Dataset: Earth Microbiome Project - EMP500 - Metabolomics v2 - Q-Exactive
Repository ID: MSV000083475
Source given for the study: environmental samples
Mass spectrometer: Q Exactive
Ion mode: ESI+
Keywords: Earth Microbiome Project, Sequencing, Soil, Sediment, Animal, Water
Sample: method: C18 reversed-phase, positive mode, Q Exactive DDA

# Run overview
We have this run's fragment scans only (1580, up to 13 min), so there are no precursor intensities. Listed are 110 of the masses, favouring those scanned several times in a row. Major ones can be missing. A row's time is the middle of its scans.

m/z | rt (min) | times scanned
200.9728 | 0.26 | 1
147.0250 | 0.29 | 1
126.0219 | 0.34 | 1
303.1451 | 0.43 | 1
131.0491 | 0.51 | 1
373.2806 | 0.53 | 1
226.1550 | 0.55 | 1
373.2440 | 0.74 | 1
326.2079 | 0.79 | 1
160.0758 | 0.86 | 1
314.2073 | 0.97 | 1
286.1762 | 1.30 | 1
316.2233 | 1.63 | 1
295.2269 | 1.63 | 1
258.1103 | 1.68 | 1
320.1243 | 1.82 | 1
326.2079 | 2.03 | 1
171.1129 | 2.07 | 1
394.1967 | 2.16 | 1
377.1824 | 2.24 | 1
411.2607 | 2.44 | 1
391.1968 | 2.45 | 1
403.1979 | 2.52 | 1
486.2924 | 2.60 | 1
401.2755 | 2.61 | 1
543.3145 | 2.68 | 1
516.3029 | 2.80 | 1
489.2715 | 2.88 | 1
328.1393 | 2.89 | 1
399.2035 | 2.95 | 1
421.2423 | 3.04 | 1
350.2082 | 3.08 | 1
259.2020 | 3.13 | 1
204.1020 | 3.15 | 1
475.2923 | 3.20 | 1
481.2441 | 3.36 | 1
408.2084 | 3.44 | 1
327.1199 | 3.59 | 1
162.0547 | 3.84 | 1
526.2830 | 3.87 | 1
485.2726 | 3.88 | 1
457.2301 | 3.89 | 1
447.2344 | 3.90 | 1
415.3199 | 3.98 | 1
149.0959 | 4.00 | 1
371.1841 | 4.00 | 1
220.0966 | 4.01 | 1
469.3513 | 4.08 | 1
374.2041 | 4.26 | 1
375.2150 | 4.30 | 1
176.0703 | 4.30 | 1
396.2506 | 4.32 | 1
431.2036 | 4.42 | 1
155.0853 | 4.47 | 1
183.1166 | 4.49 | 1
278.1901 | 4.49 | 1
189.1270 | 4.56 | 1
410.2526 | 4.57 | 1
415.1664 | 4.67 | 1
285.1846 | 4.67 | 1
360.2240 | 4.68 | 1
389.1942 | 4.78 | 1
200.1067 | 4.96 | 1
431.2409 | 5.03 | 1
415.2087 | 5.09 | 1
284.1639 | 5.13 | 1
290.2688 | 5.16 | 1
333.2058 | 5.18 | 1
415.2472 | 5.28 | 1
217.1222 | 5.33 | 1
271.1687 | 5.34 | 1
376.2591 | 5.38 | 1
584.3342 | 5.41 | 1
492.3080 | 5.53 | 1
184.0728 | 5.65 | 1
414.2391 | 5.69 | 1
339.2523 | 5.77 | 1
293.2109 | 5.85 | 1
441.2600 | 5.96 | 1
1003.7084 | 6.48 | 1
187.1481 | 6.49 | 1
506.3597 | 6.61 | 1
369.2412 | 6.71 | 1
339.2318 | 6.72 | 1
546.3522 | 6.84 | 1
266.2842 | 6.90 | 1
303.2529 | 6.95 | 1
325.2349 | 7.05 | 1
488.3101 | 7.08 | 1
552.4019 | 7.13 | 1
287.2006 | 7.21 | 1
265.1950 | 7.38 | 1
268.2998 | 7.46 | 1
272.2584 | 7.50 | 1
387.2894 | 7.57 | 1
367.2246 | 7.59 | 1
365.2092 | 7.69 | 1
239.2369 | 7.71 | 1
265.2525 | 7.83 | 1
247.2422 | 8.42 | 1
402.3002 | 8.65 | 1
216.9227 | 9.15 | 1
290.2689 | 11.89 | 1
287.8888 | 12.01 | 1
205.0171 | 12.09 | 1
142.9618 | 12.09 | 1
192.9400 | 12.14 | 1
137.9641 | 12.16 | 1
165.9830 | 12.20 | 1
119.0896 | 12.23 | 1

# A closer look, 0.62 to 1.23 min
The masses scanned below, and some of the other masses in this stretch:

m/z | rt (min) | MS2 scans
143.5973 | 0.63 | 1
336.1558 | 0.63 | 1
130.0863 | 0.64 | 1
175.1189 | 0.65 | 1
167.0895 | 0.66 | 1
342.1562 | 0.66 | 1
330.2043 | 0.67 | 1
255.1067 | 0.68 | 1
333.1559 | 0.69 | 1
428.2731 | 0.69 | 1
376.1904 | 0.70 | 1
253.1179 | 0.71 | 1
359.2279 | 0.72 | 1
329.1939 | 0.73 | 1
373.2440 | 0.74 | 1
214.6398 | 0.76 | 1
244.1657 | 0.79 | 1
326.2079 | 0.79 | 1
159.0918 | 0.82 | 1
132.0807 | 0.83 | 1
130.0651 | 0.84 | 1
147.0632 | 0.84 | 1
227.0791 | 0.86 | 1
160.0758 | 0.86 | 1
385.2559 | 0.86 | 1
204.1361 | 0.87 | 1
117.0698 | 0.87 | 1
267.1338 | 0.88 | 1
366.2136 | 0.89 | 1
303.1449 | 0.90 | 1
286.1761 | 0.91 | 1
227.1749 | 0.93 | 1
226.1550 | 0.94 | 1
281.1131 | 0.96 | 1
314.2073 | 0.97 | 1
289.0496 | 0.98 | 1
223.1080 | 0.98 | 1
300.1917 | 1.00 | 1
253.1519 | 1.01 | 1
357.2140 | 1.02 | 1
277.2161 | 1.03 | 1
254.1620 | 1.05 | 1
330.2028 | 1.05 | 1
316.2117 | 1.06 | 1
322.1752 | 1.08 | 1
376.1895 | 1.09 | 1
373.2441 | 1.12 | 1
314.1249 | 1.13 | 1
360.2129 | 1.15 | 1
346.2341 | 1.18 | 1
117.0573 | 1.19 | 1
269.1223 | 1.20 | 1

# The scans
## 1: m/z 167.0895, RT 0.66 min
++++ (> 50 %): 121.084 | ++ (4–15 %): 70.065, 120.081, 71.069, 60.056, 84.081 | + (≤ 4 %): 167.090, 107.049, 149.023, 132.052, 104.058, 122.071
Composition C9H12NO2+; not identified further. What was isolated is the M+1 isotope of that ion.

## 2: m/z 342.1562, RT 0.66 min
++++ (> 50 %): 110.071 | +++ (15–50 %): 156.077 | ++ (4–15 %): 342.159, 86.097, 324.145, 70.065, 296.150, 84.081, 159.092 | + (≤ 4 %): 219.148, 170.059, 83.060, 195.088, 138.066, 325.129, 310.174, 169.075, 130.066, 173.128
Tentative: His Trp from METLIN (C17H19N5O3, [M+H]+), C(=O)(O)C(Cc1c[nH]c2ccccc12)NC(=O)C(N)Cc1c[nH]cn1, or a close isomer. Belongs to Organic acids and derivatives > Carboxylic acids and derivatives.
Annotated peaks:
342.159 C17H20N5O3+ precursor
324.145 C17H18N5O2+ (H2O lost)
296.150 C16H18N5O+ (CH2O2 lost)
195.088 C8H11N4O2+
159.092 C10H11N2+
156.077 C6H10N3O2+
138.066 C6H8N3O+
110.071 C5H8N3+
83.060 C4H7N2+

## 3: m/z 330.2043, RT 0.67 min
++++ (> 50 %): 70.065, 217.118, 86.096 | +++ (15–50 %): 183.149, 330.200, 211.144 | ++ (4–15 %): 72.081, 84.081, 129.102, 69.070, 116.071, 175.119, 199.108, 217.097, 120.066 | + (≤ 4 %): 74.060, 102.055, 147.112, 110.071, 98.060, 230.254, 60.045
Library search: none. No formula scored well. Fragments with one fitting formula: 129.102 C6H13N2O+, 116.071 C5H10NO2+, 86.096 C5H12N+, 84.081 C5H10N+, 72.081 C4H10N+, 70.065 C4H8N+, 69.070 C5H9+. Possible markers: 86.096 (leucine or isoleucine immonium), 70.065 (proline immonium).

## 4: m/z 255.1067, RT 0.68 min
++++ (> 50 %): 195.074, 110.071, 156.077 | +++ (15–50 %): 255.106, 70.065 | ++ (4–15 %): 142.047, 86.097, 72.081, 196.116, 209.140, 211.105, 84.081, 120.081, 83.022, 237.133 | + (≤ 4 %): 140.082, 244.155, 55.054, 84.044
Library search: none. No formula scored well. Fragments with one fitting formula: 156.077 C6H10N3O2+, 110.071 C5H8N3+, 72.081 C4H10N+, 70.065 C4H8N+. Possible markers: 110.071 (histidine immonium), 70.065 (proline immonium).

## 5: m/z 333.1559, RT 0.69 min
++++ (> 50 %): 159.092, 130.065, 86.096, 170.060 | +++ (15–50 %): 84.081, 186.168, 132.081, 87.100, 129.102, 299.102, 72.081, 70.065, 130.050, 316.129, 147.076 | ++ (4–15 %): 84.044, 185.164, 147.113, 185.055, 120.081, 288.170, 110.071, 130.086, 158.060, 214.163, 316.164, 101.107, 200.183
Tentatively tryptophylglutamine, NC(=O)CCC(NC(=O)C(N)Cc1c[nH]c2ccccc12)C(=O)O or a related isomer (C16H20N4O4, [M+H]+). Confidence 0.52. Likely class: Carboxylic acids and derivatives.
Annotated peaks:
316.129 C16H18N3O4+ (NH3 lost)
185.055 C7H9N2O4+
170.060 C11H8NO+
159.092 C10H11N2+
158.060 C10H8NO+
147.113 C6H15N2O2+
147.076 C5H11N2O3+
132.081 C9H10N+
130.086 C6H12NO2+
130.065 C9H8N+
130.050 C5H8NO3+
129.102 C6H13N2O+
120.081 C8H10N+
110.071 C5H8N3+
101.107 C5H13N2+
86.096 C5H12N+
84.081 C5H10N+
84.044 C4H6NO+
72.081 C4H10N+
70.065 C4H8N+

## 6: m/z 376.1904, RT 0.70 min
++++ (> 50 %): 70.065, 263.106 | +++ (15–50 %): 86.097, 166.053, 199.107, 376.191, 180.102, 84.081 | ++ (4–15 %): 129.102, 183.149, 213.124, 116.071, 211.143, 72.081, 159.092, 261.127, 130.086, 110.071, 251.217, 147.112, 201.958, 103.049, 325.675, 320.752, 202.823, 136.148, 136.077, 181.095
C16H30N3O5S+; most likely C16H29N3O5S as [M+H]+. No structure assigned. Confidence 0.96. Likely class: Polypeptides.
Annotated peaks:
376.191 C16H30N3O5S+ precursor
263.106 C10H19N2O4S+
261.127 C11H21N2O3S+
213.124 C10H17N2O3+
211.143 C11H19N2O2+
199.107 C9H15N2O3+
183.149 C10H19N2O+
180.102 C10H14NO2+
166.053 C5H12NO3S+
159.092 C10H11N2+
147.112 C6H15N2O2+
136.077 C8H10NO+
130.086 C6H12NO2+
129.102 C6H13N2O+
116.071 C5H10NO2+
110.071 C5H8N3+
103.049 C3H7N2O2+
86.097 C5H12N+
84.081 C5H10N+
72.081 C4H10N+
70.065 C4H8N+

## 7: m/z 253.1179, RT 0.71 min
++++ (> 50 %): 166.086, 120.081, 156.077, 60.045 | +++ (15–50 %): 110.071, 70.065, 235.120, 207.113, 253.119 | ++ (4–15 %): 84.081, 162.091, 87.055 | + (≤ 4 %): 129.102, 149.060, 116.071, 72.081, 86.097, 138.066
[M+H]+ of C12H16N2O4: Ser-phe, NC(CO)C(=O)NC(Cc1ccccc1)C(=O)O, or an isomer much like it. Confidence 0.90. Likely class: Carboxylic acids and derivatives.
Annotated peaks:
253.119 C12H17N2O4+ precursor
207.113 C11H15N2O2+ (CH2O2 lost)
166.086 C9H12NO2+ (C3H5NO2 lost)
162.091 C10H12NO+ (C2H5NO3 lost)
120.081 C8H10N+
87.055 C3H7N2O+
84.081 C5H10N+
70.065 C4H8N+
60.045 C2H6NO+

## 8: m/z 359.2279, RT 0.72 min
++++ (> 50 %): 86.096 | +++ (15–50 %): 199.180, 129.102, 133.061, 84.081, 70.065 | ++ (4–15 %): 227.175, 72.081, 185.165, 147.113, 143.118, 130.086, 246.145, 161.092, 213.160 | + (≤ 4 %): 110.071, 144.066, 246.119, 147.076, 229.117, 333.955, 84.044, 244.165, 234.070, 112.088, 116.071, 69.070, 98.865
C16H31N4O5+; most likely C16H30N4O5 as [M+H]+. No structure assigned. Confidence 0.97. Likely class: Polypeptides.
Annotated peaks:
246.145 C10H20N3O4+
227.175 C12H23N2O2+
213.160 C11H21N2O2+
199.180 C11H23N2O+
185.165 C10H21N2O+
161.092 C6H13N2O3+
147.113 C6H15N2O2+
143.118 C7H15N2O+
133.061 C4H9N2O3+
130.086 C6H12NO2+
129.102 C6H13N2O+
86.096 C5H12N+
84.081 C5H10N+
72.081 C4H10N+
70.065 C4H8N+

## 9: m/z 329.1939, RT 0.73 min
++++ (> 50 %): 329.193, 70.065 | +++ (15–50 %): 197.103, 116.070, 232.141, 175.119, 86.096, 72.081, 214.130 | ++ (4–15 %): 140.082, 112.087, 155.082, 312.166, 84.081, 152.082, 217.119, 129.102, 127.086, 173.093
C13H25N6O4+; most likely C13H24N6O4 as [M+H]+. No structure assigned. Confidence 0.97. Likely class: Polypeptides.
Annotated peaks:
329.193 C13H25N6O4+ precursor
312.166 C13H22N5O4+ (NH3 lost)
232.141 C8H18N5O3+ (C5H7NO lost)
214.130 C8H16N5O2+
197.103 C8H13N4O2+
175.119 C6H15N4O2+
155.082 C7H11N2O2+
152.082 C7H10N3O+
140.082 C6H10N3O+
129.102 C6H13N2O+
127.086 C6H11N2O+
116.070 C5H10NO2+
112.087 C5H10N3+
86.096 C5H12N+
84.081 C5H10N+
72.081 C4H10N+
70.065 C4H8N+

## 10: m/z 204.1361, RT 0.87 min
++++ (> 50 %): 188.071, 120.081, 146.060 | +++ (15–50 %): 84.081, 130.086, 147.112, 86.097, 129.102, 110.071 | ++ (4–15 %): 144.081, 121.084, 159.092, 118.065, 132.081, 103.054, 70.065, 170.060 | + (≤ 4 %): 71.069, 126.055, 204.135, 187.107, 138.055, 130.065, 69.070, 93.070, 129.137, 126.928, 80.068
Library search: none. No formula scored well. Fragments with one fitting formula: 159.092 C10H11N2+, 144.081 C10H10N+, 132.081 C9H10N+, 86.097 C5H12N+, 84.081 C5H10N+, 70.065 C4H8N+. Possible markers: 86.097 (leucine or isoleucine immonium), 84.081 (lysine or pipecolate immonium).

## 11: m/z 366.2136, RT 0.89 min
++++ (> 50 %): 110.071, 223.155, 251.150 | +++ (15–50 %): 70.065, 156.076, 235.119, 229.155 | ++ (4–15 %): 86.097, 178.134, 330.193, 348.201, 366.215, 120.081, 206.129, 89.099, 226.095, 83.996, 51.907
Tentatively CC(C)CC(N)C(=O)NC(Cc1cnc[nH]1)C(=O)N1CCCC1C(=O)O or a related isomer (C17H27N5O4, [M+H]+). Confidence 0.52.
Annotated peaks:
366.215 C17H28N5O4+ precursor
330.193 C17H24N5O2+ (2 H2O lost)
251.150 C12H19N4O2+
235.119 C11H15N4O2+
229.155 C11H21N2O3+
223.155 C11H19N4O+
206.129 C11H16N3O+
178.134 C10H16N3+
156.076 C6H10N3O2+
120.081 C8H10N+
110.071 C5H8N3+
86.097 C5H12N+
70.065 C4H8N+

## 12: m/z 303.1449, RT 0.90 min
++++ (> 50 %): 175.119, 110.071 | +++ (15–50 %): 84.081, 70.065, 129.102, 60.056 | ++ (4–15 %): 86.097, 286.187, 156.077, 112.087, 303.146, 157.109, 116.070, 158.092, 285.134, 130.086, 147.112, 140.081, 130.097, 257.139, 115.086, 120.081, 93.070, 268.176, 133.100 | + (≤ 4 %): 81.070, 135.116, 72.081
C15H19N4O3+; most likely C15H18N4O3 as [M+H]+. No structure assigned. Confidence 0.87. Likely class: Carboxylic acids and derivatives.
Annotated peaks:
303.146 C15H19N4O3+ precursor
285.134 C15H17N4O2+ (H2O lost)
257.139 C14H17N4O+ (CH2O2 lost)
158.092 C6H12N3O2+
157.109 C6H13N4O+
156.077 C6H10N3O2+
140.081 C6H10N3O+
133.100 C10H13+
130.097 C5H12N3O+
130.086 C6H12NO2+
129.102 C6H13N2O+
120.081 C8H10N+
116.070 C5H10NO2+
115.086 C5H11N2O+
112.087 C5H10N3+
110.071 C5H8N3+
93.070 C7H9+
86.097 C5H12N+
84.081 C5H10N+
70.065 C4H8N+
Chance of each structure for C15H18N4O3 [M+H]+:
8% Histidinyl-Phenylalanine, NC(Cc1cnc[nH]1)C(=O)NC(Cc1ccccc1)C(=O)O
6% Phe-his, NC(Cc1ccccc1)C(=O)NC(Cc1cnc[nH]1)C(=O)O
86% not listed

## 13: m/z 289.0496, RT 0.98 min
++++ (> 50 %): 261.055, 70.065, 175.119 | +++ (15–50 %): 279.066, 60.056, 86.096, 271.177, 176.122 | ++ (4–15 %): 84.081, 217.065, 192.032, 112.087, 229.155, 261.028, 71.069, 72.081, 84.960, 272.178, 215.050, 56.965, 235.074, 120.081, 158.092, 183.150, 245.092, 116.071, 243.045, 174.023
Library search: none. No formula scored well. Losses from the precursor: CO to 261.055. Fragments with one fitting formula: 120.081 C8H10N+, 86.096 C5H12N+, 84.081 C5H10N+, 72.081 C4H10N+, 70.065 C4H8N+. Possible markers: 86.096 (leucine or isoleucine immonium), 70.065 (proline immonium).

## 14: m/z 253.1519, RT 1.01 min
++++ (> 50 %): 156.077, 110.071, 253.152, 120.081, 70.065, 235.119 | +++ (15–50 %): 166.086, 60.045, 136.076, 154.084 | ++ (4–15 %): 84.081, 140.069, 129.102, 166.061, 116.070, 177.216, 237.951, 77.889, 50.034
C11H22N2NaO3+; most likely C11H22N2O3 as [M+Na]+. No structure assigned. Confidence 0.76. Likely class: Carboxylic acids and derivatives.
Annotated peaks:
253.152 C11H22N2NaO3+ precursor
166.086 C9H12NO2+
154.084 C6H13NNaO2+ (C5H9NO lost)
140.069 C5H11NNaO2+
136.076 C8H10NO+
129.102 C6H13N2O+
120.081 C8H10N+
116.070 C5H10NO2+
84.081 C5H10N+
70.065 C4H8N+
60.045 C2H6NO+

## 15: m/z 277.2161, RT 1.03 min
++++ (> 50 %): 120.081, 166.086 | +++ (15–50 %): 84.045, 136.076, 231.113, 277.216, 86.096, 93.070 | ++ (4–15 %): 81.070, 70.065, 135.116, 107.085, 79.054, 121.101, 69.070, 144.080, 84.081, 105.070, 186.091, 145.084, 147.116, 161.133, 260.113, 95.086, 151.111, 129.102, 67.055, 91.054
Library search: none. No formula scored well. Fragments with one fitting formula: 161.133 C12H17+, 135.116 C10H15+, 121.101 C9H13+, 107.085 C8H11+, 105.070 C8H9+, 95.086 C7H11+, 93.070 C7H9+, 86.096 C5H12N+, 84.081 C5H10N+, 81.070 C6H9+, 79.054 C6H7+, 70.065 C4H8N+, 69.070 C5H9+. Possible markers: 86.096 (leucine or isoleucine immonium).

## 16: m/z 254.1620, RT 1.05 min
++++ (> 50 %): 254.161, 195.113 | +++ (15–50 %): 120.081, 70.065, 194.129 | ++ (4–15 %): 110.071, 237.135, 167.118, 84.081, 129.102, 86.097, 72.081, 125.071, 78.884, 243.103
Tentatively Verpacamide A, NC(N)=NCCCC1NC(=O)C2CCCN2C1=O or a related isomer (C11H19N5O2, [M+H]+). Confidence 0.56. Likely class: Carboxylic acids and derivatives.
Annotated peaks:
254.161 C11H20N5O2+ precursor
237.135 C11H17N4O2+ (NH3 lost)
195.113 C10H15N2O2+ (CH5N3 lost)
194.129 C10H16N3O+ (CH4N2O lost)
167.118 C9H15N2O+ (C2H5N3O lost)
129.102 C6H13N2O+
125.071 C6H9N2O+
120.081 C8H10N+
110.071 C5H8N3+
86.097 C5H12N+
84.081 C5H10N+
72.081 C4H10N+
70.065 C4H8N+

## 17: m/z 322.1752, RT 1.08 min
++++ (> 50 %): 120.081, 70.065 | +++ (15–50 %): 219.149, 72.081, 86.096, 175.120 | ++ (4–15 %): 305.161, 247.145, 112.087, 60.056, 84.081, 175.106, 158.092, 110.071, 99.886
Tentatively Val-Phe-Gly, CC(C)C(N)C(=O)NC(Cc1ccccc1)C(=O)NCC(=O)O or a related isomer (C16H23N3O4, [M+H]+). Confidence 0.53. Likely class: Polypeptides.
Annotated peaks:
247.145 C14H19N2O2+ (C2H5NO2 lost)
219.149 C13H19N2O+
158.092 C6H12N3O2+
120.081 C8H10N+
112.087 C5H10N3+
110.071 C5H8N3+
86.096 C5H12N+
84.081 C5H10N+
72.081 C4H10N+
70.065 C4H8N+

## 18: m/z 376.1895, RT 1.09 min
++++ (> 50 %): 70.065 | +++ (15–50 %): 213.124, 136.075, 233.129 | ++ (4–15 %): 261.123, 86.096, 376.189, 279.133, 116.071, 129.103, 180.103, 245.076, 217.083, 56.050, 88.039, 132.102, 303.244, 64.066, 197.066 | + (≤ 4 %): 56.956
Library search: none. Formula candidates: C16H30N3O5S+, score 0.12. Fragments with one fitting formula: 136.075 C8H10NO+, 132.102 C6H14NO2+, 129.103 C6H13N2O+, 116.071 C5H10NO2+, 88.039 C3H6NO2+, 86.096 C5H12N+, 70.065 C4H8N+, 56.050 C3H6N+. Possible markers: 136.075 (tyrosine immonium), 70.065 (proline immonium).

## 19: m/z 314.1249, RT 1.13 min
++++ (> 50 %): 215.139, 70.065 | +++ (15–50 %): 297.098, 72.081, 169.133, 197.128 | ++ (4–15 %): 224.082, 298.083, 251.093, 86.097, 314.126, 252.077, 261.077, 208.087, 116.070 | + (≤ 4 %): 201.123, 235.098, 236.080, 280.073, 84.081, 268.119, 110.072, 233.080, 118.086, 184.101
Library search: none. No formula scored well. Losses from the precursor: NH3 to 297.098. Fragments with one fitting formula: 169.133 C9H17N2O+, 86.097 C5H12N+, 72.081 C4H10N+, 70.065 C4H8N+. Possible markers: 70.065 (proline immonium).

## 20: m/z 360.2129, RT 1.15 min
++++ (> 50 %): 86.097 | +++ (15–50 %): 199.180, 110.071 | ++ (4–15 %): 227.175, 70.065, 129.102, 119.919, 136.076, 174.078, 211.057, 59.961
C16H30N3O6+; most likely C16H29N3O6 as [M+H]+. No structure assigned. Confidence 0.96.
Annotated peaks:
227.175 C12H23N2O2+
199.180 C11H23N2O+
136.076 C8H10NO+
129.102 C6H13N2O+
110.071 C5H8N3+
86.097 C5H12N+
70.065 C4H8N+
Chance of each structure for C16H29N3O6 [M+H]+:
11% Ile-Ile-Asp, CCC(C)C(N)C(=O)NC(C(=O)NC(CC(=O)O)C(=O)O)C(C)CC
9% Ile-Leu-Asp, CCC(C)C(N)C(=O)NC(CC(C)C)C(=O)NC(CC(=O)O)C(=O)O
8% Leu-Ile-Asp, CCC(C)C(NC(=O)C(N)CC(C)C)C(=O)NC(CC(=O)O)C(=O)O
6% Leu-Leu-Asp, CC(C)CC(N)C(=O)NC(CC(C)C)C(=O)NC(CC(=O)O)C(=O)O
66% not listed

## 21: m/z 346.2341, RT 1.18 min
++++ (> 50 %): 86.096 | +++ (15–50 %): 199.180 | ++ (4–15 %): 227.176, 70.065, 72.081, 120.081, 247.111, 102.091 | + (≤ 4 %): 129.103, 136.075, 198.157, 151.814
Tentatively Leu-Leu-Thr, CC(C)CC(N)C(=O)NC(CC(C)C)C(=O)NC(C(=O)O)C(C)O or a related isomer (C16H31N3O5, [M+H]+). Confidence 0.50. Likely class: Polypeptides.
Annotated peaks:
227.176 C12H23N2O2+
199.180 C11H23N2O+
120.081 C8H10N+
102.091 C5H12NO+
86.096 C5H12N+
72.081 C4H10N+
70.065 C4H8N+

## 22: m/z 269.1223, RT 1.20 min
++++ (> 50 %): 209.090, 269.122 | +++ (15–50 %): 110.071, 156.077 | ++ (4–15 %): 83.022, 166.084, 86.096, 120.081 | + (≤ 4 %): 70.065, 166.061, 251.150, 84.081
Ion formula probably C9H18N4NaO4+. Confidence 0.55.
Annotated peaks:
269.122 C9H18N4NaO4+ precursor
209.090 C8H14N2NaO3+ (CH4N2O lost)
166.084 C7H13NNaO2+
156.077 C6H10N3O2+
120.081 C8H10N+
110.071 C5H8N3+
86.096 C5H12N+

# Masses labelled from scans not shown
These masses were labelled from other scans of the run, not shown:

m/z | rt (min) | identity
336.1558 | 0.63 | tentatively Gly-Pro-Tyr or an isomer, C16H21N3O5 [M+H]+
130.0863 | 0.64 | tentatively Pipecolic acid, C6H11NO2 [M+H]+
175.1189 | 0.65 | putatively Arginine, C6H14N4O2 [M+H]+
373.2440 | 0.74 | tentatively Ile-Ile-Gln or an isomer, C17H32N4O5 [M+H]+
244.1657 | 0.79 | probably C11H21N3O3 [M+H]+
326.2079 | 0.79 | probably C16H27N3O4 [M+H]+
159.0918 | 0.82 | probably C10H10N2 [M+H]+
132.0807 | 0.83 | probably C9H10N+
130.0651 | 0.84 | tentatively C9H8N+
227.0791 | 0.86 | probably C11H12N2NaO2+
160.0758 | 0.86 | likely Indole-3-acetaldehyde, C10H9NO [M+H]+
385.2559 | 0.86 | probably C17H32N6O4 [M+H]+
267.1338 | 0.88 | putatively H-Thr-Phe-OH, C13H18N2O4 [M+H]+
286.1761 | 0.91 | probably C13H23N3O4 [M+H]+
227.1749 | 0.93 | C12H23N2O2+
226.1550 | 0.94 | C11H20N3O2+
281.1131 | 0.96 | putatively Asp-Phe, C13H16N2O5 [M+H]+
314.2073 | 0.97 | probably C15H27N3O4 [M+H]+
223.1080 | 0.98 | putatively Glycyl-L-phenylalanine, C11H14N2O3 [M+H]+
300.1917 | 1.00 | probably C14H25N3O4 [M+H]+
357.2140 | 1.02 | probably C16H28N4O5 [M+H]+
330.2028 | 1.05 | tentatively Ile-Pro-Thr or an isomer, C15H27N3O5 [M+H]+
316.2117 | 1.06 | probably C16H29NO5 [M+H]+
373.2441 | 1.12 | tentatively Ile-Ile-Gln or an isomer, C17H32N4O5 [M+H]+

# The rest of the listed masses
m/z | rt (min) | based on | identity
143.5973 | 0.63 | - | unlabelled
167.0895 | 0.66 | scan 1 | perhaps an isotope peak of C9H12NO2+
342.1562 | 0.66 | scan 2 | tentatively His Trp from METLIN or an isomer, C17H19N5O3 [M+H]+
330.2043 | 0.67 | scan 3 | unlabelled
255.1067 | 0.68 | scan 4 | unlabelled
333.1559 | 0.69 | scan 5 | tentatively tryptophylglutamine or an isomer, C16H20N4O4 [M+H]+
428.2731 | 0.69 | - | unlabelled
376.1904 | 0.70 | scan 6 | probably C16H29N3O5S [M+H]+
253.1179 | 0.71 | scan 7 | Ser-phe or an isomer, C12H16N2O4 [M+H]+
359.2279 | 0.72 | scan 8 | probably C16H30N4O5 [M+H]+
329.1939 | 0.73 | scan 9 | probably C13H24N6O4 [M+H]+
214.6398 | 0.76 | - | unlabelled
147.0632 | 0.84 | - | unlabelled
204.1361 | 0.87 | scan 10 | unlabelled
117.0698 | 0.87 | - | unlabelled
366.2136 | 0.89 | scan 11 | tentatively CC(C)CC(N)C(=O)NC(Cc1cnc[nH]1)C(=O)N1CCCC1C(=O)O or an isomer, C17H27N5O4 [M+H]+
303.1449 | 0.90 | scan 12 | probably C15H18N4O3 [M+H]+
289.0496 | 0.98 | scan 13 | unlabelled
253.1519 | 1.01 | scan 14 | probably C11H22N2O3 [M+Na]+
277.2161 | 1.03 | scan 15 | unlabelled
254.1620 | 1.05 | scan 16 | tentatively Verpacamide A or an isomer, C11H19N5O2 [M+H]+
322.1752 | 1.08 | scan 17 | tentatively Val-Phe-Gly or an isomer, C16H23N3O4 [M+H]+
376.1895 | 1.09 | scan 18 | unlabelled
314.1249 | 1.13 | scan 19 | unlabelled
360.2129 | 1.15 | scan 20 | probably C16H29N3O6 [M+H]+
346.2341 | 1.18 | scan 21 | tentatively Leu-Leu-Thr or an isomer, C16H31N3O5 [M+H]+
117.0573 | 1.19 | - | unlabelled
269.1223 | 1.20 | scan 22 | tentatively C9H18N4NaO4+